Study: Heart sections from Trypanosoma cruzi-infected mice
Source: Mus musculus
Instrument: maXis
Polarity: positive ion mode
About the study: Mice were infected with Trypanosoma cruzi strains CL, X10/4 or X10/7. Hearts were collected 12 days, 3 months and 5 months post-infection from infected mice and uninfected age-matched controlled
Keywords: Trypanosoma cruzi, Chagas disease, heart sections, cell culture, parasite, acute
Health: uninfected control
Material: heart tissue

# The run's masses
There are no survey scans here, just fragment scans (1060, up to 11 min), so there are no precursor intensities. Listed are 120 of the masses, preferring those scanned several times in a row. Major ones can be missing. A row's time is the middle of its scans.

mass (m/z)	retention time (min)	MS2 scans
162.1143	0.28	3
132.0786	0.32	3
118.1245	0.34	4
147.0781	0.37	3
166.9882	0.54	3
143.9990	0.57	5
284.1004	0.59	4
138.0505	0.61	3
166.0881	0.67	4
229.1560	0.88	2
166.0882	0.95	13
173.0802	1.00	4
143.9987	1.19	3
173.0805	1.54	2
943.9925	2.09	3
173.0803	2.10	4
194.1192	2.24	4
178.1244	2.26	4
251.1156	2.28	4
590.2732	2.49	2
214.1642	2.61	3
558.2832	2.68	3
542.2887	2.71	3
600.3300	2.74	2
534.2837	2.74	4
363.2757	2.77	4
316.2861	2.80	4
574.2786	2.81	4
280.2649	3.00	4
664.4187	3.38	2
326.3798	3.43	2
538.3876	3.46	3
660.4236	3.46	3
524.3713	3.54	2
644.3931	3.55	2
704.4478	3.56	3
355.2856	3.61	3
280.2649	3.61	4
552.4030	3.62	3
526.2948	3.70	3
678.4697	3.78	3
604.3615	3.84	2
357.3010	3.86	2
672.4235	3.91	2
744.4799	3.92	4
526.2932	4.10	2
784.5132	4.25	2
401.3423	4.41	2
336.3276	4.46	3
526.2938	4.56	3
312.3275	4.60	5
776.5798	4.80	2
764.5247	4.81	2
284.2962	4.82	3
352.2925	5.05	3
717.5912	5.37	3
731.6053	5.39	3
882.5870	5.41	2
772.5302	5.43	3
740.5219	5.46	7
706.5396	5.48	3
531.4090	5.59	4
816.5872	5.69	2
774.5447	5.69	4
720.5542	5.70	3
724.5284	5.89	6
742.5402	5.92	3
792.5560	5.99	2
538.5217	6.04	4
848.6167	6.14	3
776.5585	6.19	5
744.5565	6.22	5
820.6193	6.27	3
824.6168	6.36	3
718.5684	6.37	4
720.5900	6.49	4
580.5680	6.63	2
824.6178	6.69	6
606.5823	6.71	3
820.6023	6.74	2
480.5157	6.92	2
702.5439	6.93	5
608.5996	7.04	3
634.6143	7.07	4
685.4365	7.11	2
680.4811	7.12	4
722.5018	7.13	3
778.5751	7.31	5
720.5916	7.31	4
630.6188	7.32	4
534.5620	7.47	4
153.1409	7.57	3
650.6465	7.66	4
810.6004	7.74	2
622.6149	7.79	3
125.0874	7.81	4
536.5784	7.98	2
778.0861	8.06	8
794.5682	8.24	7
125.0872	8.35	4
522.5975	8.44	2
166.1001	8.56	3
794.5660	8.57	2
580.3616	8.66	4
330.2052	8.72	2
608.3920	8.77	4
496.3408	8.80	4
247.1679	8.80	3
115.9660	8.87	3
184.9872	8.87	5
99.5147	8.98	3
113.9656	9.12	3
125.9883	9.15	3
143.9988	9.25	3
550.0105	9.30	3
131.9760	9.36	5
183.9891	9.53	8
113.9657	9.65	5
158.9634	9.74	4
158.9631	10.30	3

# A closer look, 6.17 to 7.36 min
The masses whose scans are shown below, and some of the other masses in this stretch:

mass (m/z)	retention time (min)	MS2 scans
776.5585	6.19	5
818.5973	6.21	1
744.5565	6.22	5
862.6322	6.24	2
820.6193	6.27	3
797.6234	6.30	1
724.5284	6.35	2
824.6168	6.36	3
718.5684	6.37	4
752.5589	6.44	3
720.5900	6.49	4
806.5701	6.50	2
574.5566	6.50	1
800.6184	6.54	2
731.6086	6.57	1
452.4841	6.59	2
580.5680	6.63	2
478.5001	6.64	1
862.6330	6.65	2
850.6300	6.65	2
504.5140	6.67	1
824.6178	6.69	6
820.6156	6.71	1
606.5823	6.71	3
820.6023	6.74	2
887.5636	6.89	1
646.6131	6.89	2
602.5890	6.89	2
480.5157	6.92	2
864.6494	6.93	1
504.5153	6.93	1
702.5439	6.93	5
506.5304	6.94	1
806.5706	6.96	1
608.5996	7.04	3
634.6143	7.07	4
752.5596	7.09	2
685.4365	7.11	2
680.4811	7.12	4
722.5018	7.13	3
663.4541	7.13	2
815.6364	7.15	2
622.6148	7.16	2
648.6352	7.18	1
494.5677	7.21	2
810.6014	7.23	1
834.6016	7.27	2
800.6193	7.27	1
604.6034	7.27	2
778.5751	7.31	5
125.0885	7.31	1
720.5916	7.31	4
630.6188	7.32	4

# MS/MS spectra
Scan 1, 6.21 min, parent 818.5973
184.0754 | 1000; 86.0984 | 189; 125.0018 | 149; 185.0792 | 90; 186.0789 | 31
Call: Likely formula C48H84NO7P ([M+H]+, ion C48H85NO7P+).

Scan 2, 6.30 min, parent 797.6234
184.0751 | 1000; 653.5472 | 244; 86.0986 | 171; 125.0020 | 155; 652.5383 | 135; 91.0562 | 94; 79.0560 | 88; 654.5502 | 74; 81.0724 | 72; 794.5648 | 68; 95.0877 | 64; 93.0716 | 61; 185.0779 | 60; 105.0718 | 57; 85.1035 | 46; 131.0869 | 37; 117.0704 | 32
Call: Ion formula probably C45H86N2O7P+. This ion alone may not settle the call.
Peak formulas, by exact mass: 93.0716 C7H9+ | 79.0560 C6H7+

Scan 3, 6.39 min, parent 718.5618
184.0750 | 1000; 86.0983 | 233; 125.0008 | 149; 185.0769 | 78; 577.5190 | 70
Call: Ion formula probably C40H79NO7P+. The selected precursor is its M+2 isotope peak.

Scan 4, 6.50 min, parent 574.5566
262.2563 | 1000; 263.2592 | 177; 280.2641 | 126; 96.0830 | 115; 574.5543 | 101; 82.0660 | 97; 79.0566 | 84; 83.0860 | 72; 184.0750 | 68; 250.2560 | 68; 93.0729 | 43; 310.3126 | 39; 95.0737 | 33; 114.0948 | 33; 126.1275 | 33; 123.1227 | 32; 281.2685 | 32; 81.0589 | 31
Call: Composition C38H72NO2+; not identified further. Some main peaks are unassigned, so the spectrum may be mixed.

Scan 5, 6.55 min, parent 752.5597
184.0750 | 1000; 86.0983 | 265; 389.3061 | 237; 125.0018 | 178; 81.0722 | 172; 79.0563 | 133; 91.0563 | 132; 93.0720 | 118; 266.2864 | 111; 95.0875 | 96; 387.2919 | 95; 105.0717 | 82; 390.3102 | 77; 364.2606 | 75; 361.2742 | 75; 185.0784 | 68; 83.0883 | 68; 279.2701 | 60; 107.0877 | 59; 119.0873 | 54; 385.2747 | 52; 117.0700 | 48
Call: Ion formula probably C43H79NO7P+. Likely class: Glycerophospholipids.
Peak formulas, by exact mass: 389.3061 C25H41O3+ | 387.2919 C25H39O3+ | 361.2742 C23H37O3+ | 279.2701 C19H35O+ | 266.2864 C18H36N+ | 119.0873 C9H11+ | 117.0700 C9H9+ | 105.0717 C8H9+

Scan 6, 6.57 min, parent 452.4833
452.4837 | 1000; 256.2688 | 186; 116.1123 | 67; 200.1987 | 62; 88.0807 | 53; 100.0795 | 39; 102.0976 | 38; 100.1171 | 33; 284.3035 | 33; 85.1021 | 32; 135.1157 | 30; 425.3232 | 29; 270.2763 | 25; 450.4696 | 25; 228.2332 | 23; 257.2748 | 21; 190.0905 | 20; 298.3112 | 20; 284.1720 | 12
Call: Ion formula probably C30H62NO+. A better scan would help confirm this.

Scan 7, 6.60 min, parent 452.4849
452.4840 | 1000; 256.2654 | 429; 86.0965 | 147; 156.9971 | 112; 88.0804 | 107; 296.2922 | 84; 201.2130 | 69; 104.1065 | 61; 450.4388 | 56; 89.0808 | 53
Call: Likely formula C30H61NO ([M+H]+, ion C30H62NO+). A better scan would help confirm this.
Peak formulas, by exact mass: 452.4840 C30H62NO+ (precursor) | 296.2922 C19H38NO+ | 256.2654 C16H34NO+ | 104.1065 C5H14NO+ | 86.0965 C5H12N+
Chance of each structure for C30H61NO [M+H]+: N-octadecyldodecanamide, CCCCCCCCCCCCCCCCCCNC(=O)CCCCCCCCCCC 0.25 | N-tetradecylhexadecanamide, CCCCCCCCCCCCCCCC(=O)NCCCCCCCCCCCCCC 0.15 | N-dodecyloctadecanamide, CCCCCCCCCCCCCCCCCC(=O)NCCCCCCCCCCCC 0.07 | N-hexadecyltetradecanamide, CCCCCCCCCCCCCCCCNC(=O)CCCCCCCCCCCCC 0.07 | not listed 0.46

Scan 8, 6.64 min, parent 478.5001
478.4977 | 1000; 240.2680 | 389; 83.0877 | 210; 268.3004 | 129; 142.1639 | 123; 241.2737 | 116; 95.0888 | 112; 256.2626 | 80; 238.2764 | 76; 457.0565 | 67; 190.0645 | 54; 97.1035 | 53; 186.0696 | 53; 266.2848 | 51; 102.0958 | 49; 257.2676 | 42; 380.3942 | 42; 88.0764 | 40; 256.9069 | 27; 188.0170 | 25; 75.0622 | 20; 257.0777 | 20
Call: Ion formula probably C32H64NO+. A better scan would help confirm this.

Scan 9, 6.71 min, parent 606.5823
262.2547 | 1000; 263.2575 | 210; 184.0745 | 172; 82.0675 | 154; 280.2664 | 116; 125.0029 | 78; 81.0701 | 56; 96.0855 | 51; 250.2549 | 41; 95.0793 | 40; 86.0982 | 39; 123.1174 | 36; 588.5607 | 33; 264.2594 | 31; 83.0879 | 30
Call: Tentatively the lipid Cer 39:2;O2 (C39H75NO3, [M+H]+).
Peak formulas, by exact mass: 280.2664 C18H34NO+ | 262.2547 C18H32N+ | 250.2549 C17H32N+ | 81.0701 C6H9+

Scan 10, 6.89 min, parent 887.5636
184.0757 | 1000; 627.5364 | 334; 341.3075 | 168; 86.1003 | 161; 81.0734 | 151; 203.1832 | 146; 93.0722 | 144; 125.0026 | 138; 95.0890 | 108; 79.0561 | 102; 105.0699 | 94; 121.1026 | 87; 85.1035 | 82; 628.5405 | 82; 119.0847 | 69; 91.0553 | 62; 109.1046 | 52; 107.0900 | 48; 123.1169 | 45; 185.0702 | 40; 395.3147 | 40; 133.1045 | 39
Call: By mass alone: 121.1026 C9H13+, 79.0561 C6H7+. No confident formula. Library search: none.

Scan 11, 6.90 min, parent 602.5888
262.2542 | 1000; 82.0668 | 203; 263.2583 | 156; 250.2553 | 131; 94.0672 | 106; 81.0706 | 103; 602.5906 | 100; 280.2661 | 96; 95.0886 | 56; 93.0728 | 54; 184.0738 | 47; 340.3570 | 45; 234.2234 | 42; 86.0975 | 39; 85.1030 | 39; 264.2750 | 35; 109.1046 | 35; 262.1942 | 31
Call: Likely formula C40H77NO3 ([M+H-H2O]+, ion C40H76NO2+).
Peak formulas, by exact mass: 602.5906 C40H76NO2+ (precursor) | 340.3570 C22H46NO+ | 280.2661 C18H34NO+ | 262.2542 C18H32N+ | 250.2553 C17H32N+ | 234.2234 C16H28N+ | 82.0668 C5H8N+ | 81.0706 C6H9+

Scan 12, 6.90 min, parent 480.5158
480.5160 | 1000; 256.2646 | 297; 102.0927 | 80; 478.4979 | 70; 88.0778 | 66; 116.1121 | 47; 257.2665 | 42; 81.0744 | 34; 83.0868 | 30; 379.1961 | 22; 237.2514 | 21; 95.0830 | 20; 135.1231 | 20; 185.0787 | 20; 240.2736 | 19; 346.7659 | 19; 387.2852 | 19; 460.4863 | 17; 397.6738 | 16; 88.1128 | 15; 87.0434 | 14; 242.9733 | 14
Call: Likely formula C32H65NO ([M+H]+, ion C32H66NO+).
Peak formulas, by exact mass: 480.5160 C32H66NO+ (precursor) | 256.2646 C16H34NO+ | 102.0927 C5H12NO+ | 88.1128 C5H14N+ | 83.0868 C6H11+
Chance of each structure for C32H65NO [M+H]+: N-hexadecylhexadecanamide, CCCCCCCCCCCCCCCCNC(=O)CCCCCCCCCCCCCCC 0.39 | not listed 0.61

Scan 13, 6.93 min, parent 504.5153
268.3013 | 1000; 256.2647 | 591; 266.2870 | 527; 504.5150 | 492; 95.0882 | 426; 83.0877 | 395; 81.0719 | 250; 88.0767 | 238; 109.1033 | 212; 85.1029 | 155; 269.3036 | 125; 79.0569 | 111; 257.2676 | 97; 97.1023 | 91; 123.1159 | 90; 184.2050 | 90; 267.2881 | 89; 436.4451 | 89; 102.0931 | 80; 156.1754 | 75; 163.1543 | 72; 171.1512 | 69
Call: [M+H]+ of C34H65NO; a weak lead is N-[(9Z,12Z)-octadeca-9,12-dienyl]hexadecanamide, CCCCCC=CCC=CCCCCCCCCNC(=O)CCCCCCCCCCCCCCC or something close to it. A better scan would help confirm this.
Peak formulas, by exact mass: 504.5150 C34H66NO+ (precursor) | 268.3013 C18H38N+ | 266.2870 C18H36N+ | 256.2647 C16H34NO+ | 184.2050 C12H26N+ | 156.1754 C10H22N+ | 123.1159 C9H15+ | 102.0931 C5H12NO+ | 97.1023 C7H13+ | 88.0767 C4H10NO+ | 85.1029 C6H13+

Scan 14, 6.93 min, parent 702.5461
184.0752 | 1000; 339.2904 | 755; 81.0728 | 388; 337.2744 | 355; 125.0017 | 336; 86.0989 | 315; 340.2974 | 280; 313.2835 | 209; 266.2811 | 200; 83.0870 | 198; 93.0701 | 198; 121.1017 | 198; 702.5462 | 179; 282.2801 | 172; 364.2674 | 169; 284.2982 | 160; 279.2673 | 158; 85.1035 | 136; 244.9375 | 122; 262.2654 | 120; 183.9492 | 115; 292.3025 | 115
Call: Ion formula probably C39H77NO7P+.
Peak formulas, by exact mass: 702.5462 C39H77NO7P+ (precursor) | 339.2904 C21H39O3+ | 337.2744 C21H37O3+ | 292.3025 C20H38N+ | 284.2982 C18H38NO+ | 282.2801 C18H36NO+ | 279.2673 C19H35O+ | 121.1017 C9H13+ | 93.0701 C7H9+ | 83.0870 C6H11+

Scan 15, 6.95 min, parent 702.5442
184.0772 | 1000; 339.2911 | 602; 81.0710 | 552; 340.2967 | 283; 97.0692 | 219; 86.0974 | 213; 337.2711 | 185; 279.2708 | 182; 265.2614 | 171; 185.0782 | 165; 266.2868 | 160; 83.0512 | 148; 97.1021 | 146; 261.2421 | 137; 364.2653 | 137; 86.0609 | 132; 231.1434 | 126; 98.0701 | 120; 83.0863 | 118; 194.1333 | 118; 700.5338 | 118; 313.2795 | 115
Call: Ion formula probably C39H77NO7P+. Likely class: Glycerophospholipids.
Peak formulas, by exact mass: 339.2911 C21H39O3+ | 337.2711 C21H37O3+ | 279.2708 C19H35O+ | 266.2868 C18H36N+ | 261.2421 C15H33O3+ | 97.1021 C7H13+ | 86.0974 C5H12N+ | 86.0609 C4H8NO+ | 83.0863 C6H11+ | 81.0710 C6H9+

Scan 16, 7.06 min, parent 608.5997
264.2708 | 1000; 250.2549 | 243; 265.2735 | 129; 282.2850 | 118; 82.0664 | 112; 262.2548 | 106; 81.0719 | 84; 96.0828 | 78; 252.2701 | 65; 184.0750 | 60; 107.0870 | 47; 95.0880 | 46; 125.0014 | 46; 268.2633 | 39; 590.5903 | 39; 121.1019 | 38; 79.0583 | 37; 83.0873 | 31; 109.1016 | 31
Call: Tentatively the lipid Cer 39:1;O2 (C39H77NO3, [M+H]+).
Peak formulas, by exact mass: 264.2708 C18H34N+ | 262.2548 C18H32N+ | 252.2701 C17H34N+ | 250.2549 C17H32N+ | 107.0870 C8H11+ | 82.0664 C5H8N+

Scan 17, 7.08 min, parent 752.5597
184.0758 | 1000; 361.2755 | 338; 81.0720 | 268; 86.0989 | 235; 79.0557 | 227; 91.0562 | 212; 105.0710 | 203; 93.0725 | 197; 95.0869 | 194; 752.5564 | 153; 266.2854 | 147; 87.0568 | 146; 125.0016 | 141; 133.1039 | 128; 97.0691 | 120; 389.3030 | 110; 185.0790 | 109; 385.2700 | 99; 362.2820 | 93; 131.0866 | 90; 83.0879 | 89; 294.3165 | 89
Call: Composition C43H79NO7P+; not identified further. Likely class: Glycerophospholipids. A better scan would help confirm this.
Peak formulas, by exact mass: 752.5564 C43H79NO7P+ (precursor) | 389.3030 C25H41O3+ | 361.2755 C23H37O3+ | 294.3165 C20H40N+ | 266.2854 C18H36N+ | 131.0866 C10H11+ | 105.0710 C8H9+ | 95.0869 C7H11+ | 79.0557 C6H7+

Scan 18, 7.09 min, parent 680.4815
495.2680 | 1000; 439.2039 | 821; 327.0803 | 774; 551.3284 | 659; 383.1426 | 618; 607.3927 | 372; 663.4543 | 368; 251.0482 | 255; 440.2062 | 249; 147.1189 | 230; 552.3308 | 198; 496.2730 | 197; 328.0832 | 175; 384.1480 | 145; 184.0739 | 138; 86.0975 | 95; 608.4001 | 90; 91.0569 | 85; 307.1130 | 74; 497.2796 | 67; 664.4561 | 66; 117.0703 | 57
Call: Ion formula probably C42H67NO4P+.
Peak formulas, by exact mass: 663.4543 C42H64O4P+ | 607.3927 C38H56O4P+ | 551.3284 C34H48O4P+ | 497.2796 C30H42O4P+ | 495.2680 C30H40O4P+ | 439.2039 C26H32O4P+ | 383.1426 C22H24O4P+ | 117.0703 C9H9+

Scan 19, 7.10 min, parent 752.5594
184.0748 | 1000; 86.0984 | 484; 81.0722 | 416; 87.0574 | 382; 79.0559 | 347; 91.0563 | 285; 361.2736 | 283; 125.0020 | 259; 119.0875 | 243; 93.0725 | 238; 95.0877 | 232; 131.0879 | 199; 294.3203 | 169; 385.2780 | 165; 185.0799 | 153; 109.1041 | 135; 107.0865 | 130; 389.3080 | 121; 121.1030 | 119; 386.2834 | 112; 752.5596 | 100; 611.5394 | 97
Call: Ion formula probably C43H79NO7P+.
Peak formulas, by exact mass: 752.5596 C43H79NO7P+ (precursor) | 611.5394 C41H71O3+ | 361.2736 C23H37O3+ | 121.1030 C9H13+ | 107.0865 C8H11+ | 79.0559 C6H7+

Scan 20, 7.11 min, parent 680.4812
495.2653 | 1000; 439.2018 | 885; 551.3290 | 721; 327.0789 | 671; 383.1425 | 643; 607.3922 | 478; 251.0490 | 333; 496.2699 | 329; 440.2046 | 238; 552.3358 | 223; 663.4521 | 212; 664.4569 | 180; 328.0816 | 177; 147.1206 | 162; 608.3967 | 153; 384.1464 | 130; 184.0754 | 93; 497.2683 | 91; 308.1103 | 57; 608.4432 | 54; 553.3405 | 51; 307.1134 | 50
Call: Likely Tris(2,4-di-tert-butylphenyl)phosphate, CC(C)(C)c1ccc(OP(=O)(Oc2ccc(C(C)(C)C)cc2C(C)(C)C)Oc2ccc(C(C)(C)C)cc2C(C)(C)C)c(C(C)(C)C)c1 (C42H63O4P, [M+NH4]+).
Peak formulas, by exact mass: 664.4569 C41H63NO4P+ | 663.4521 C42H64O4P+ | 607.3922 C38H56O4P+ | 551.3290 C34H48O4P+ | 495.2653 C30H40O4P+ | 439.2018 C26H32O4P+ | 383.1425 C22H24O4P+ | 307.1134 C23H15O+
Chance of each structure for C42H63O4P [M+NH4]+: Tris(2,4-di-tert-butylphenyl)phosphate, CC(C)(C)c1ccc(OP(=O)(Oc2ccc(C(C)(C)C)cc2C(C)(C)C)Oc2ccc(C(C)(C)C)cc2C(C)(C)C)c(C(C)(C)C)c1 0.83 | not listed 0.17

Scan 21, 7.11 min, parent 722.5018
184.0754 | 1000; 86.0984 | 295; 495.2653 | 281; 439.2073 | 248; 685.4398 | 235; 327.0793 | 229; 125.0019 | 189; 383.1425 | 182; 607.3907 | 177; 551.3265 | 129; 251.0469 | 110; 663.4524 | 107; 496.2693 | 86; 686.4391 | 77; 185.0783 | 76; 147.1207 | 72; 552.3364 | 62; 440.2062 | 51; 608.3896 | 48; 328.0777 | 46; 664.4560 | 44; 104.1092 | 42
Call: Likely the lipid PC 29:1;O2 (C37H72NO10P, [M+H]+).
Peak formulas, by exact mass: 608.3896 C30H59NO9P+ | 440.2062 C18H35NO9P+ | 439.2073 C19H36O9P+

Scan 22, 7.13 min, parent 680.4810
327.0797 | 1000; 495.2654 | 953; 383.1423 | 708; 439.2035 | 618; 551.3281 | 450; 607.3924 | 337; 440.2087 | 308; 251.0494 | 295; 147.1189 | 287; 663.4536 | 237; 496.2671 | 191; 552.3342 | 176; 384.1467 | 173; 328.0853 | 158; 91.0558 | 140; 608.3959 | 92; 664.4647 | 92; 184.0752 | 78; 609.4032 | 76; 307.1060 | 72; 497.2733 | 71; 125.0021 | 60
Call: Ion formula probably C42H67NO4P+. Likely class: Organic phosphoric acids and derivatives.
Peak formulas, by exact mass: 663.4536 C42H64O4P+ | 609.4032 C38H58O4P+ | 607.3924 C38H56O4P+ | 551.3281 C34H48O4P+ | 495.2654 C30H40O4P+ | 439.2035 C26H32O4P+ | 383.1423 C22H24O4P+ | 91.0558 C7H7+

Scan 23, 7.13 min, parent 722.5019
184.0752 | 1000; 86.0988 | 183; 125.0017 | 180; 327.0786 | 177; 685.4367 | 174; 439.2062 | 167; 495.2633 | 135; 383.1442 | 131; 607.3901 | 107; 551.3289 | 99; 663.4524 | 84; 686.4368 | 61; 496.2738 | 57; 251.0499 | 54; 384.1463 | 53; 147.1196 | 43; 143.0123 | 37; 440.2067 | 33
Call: Likely the lipid PC 29:1;O2 (C37H72NO10P, [M+H]+).
Peak formulas, by exact mass: 551.3289 C27H52O9P+ | 439.2062 C19H36O9P+

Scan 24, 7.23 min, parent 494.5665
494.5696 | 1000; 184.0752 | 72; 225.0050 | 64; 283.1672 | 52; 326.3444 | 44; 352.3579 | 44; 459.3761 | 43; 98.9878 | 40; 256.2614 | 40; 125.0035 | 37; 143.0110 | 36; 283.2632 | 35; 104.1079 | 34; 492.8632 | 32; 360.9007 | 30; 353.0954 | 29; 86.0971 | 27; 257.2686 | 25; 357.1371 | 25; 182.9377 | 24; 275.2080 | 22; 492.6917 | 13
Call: By mass alone: 104.1079 C5H14NO+, 86.0971 C5H12N+. No confident formula. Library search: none.

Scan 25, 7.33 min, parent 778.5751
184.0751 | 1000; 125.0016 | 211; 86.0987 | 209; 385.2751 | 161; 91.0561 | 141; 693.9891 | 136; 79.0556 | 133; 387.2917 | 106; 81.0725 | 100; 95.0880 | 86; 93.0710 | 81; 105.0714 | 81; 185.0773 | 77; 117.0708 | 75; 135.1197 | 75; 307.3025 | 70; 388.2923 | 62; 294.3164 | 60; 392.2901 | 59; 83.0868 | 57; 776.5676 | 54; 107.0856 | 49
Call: Ion formula probably C45H81NO7P+.
Peak formulas, by exact mass: 392.2901 C20H43NO4P+ | 387.2917 C25H39O3+ | 307.3025 C21H39O+ | 294.3164 C20H40N+ | 117.0708 C9H9+ | 107.0856 C8H11+ | 105.0714 C8H9+ | 93.0710 C7H9+ | 91.0561 C7H7+ | 83.0868 C6H11+ | 79.0556 C6H7+

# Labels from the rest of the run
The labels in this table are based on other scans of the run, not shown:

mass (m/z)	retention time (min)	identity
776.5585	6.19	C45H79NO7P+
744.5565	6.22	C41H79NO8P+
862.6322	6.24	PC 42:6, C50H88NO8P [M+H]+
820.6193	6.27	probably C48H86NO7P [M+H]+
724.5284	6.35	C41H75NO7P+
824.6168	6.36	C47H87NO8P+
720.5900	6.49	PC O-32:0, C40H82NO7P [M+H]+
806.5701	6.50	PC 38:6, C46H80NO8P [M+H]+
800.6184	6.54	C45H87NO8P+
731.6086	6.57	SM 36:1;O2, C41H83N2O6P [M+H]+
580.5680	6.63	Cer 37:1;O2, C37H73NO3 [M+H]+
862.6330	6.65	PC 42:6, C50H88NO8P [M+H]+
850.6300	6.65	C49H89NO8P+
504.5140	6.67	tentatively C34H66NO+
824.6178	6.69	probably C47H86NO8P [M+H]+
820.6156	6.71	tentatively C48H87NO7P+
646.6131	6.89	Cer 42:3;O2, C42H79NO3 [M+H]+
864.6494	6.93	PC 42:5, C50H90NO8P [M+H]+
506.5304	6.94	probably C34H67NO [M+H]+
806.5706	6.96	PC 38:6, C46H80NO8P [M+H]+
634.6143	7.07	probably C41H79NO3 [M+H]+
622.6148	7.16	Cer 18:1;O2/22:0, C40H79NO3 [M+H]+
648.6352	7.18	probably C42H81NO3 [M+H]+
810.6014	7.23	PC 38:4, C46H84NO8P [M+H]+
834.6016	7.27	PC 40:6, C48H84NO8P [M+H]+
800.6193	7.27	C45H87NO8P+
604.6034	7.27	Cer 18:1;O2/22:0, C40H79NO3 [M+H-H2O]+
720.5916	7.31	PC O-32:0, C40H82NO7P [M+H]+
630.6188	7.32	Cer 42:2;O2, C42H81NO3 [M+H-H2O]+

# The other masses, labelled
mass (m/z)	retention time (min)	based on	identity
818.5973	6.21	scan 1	probably C48H84NO7P [M+H]+
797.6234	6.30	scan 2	tentatively C45H86N2O7P+
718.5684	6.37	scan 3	perhaps an isotope peak of C40H79NO7P+
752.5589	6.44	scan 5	tentatively C43H79NO7P+
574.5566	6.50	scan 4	probably C38H72NO2+ (the spectrum may be mixed)
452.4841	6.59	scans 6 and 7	probably C30H61NO [M+H]+
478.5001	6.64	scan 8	tentatively C32H64NO+
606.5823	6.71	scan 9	tentatively Cer 39:2;O2, C39H75NO3 [M+H]+
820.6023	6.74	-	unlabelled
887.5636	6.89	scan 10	unlabelled
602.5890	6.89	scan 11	probably C40H77NO3 [M+H-H2O]+
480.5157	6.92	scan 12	probably C32H65NO [M+H]+
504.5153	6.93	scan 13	tentatively N-[(9Z,12Z)-octadeca-9,12-dienyl]hexadecanamide or an isomer, C34H65NO [M+H]+
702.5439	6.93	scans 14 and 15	tentatively C39H77NO7P+
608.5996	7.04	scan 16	tentatively Cer 39:1;O2, C39H77NO3 [M+H]+
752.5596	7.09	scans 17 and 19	probably C43H79NO7P+
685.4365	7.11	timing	probably [M+Na]+ of the molecule that gives 680.4811 (likely Tris(2,4-di-tert-butylphenyl)phosphate), usually a lab contaminant
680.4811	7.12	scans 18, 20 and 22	likely Tris(2,4-di-tert-butylphenyl)phosphate, C42H63O4P [M+NH4]+, usually a lab contaminant
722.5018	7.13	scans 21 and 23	likely PC 29:1;O2, C37H72NO10P [M+H]+
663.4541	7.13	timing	probably [M+H]+ of the molecule that gives 680.4811 (likely Tris(2,4-di-tert-butylphenyl)phosphate), usually a lab contaminant
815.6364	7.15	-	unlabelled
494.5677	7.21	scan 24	unlabelled
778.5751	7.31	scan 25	tentatively C45H81NO7P+
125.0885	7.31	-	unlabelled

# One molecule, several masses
- At 7.12 min, 3 masses probably come from one molecule, likely Tris(2,4-di-tert-butylphenyl)phosphate (C42H63O4P), usually a lab contaminant: 680.4811 [M+NH4]+, 663.4541 [M+H]+ and 685.4365 [M+Na]+.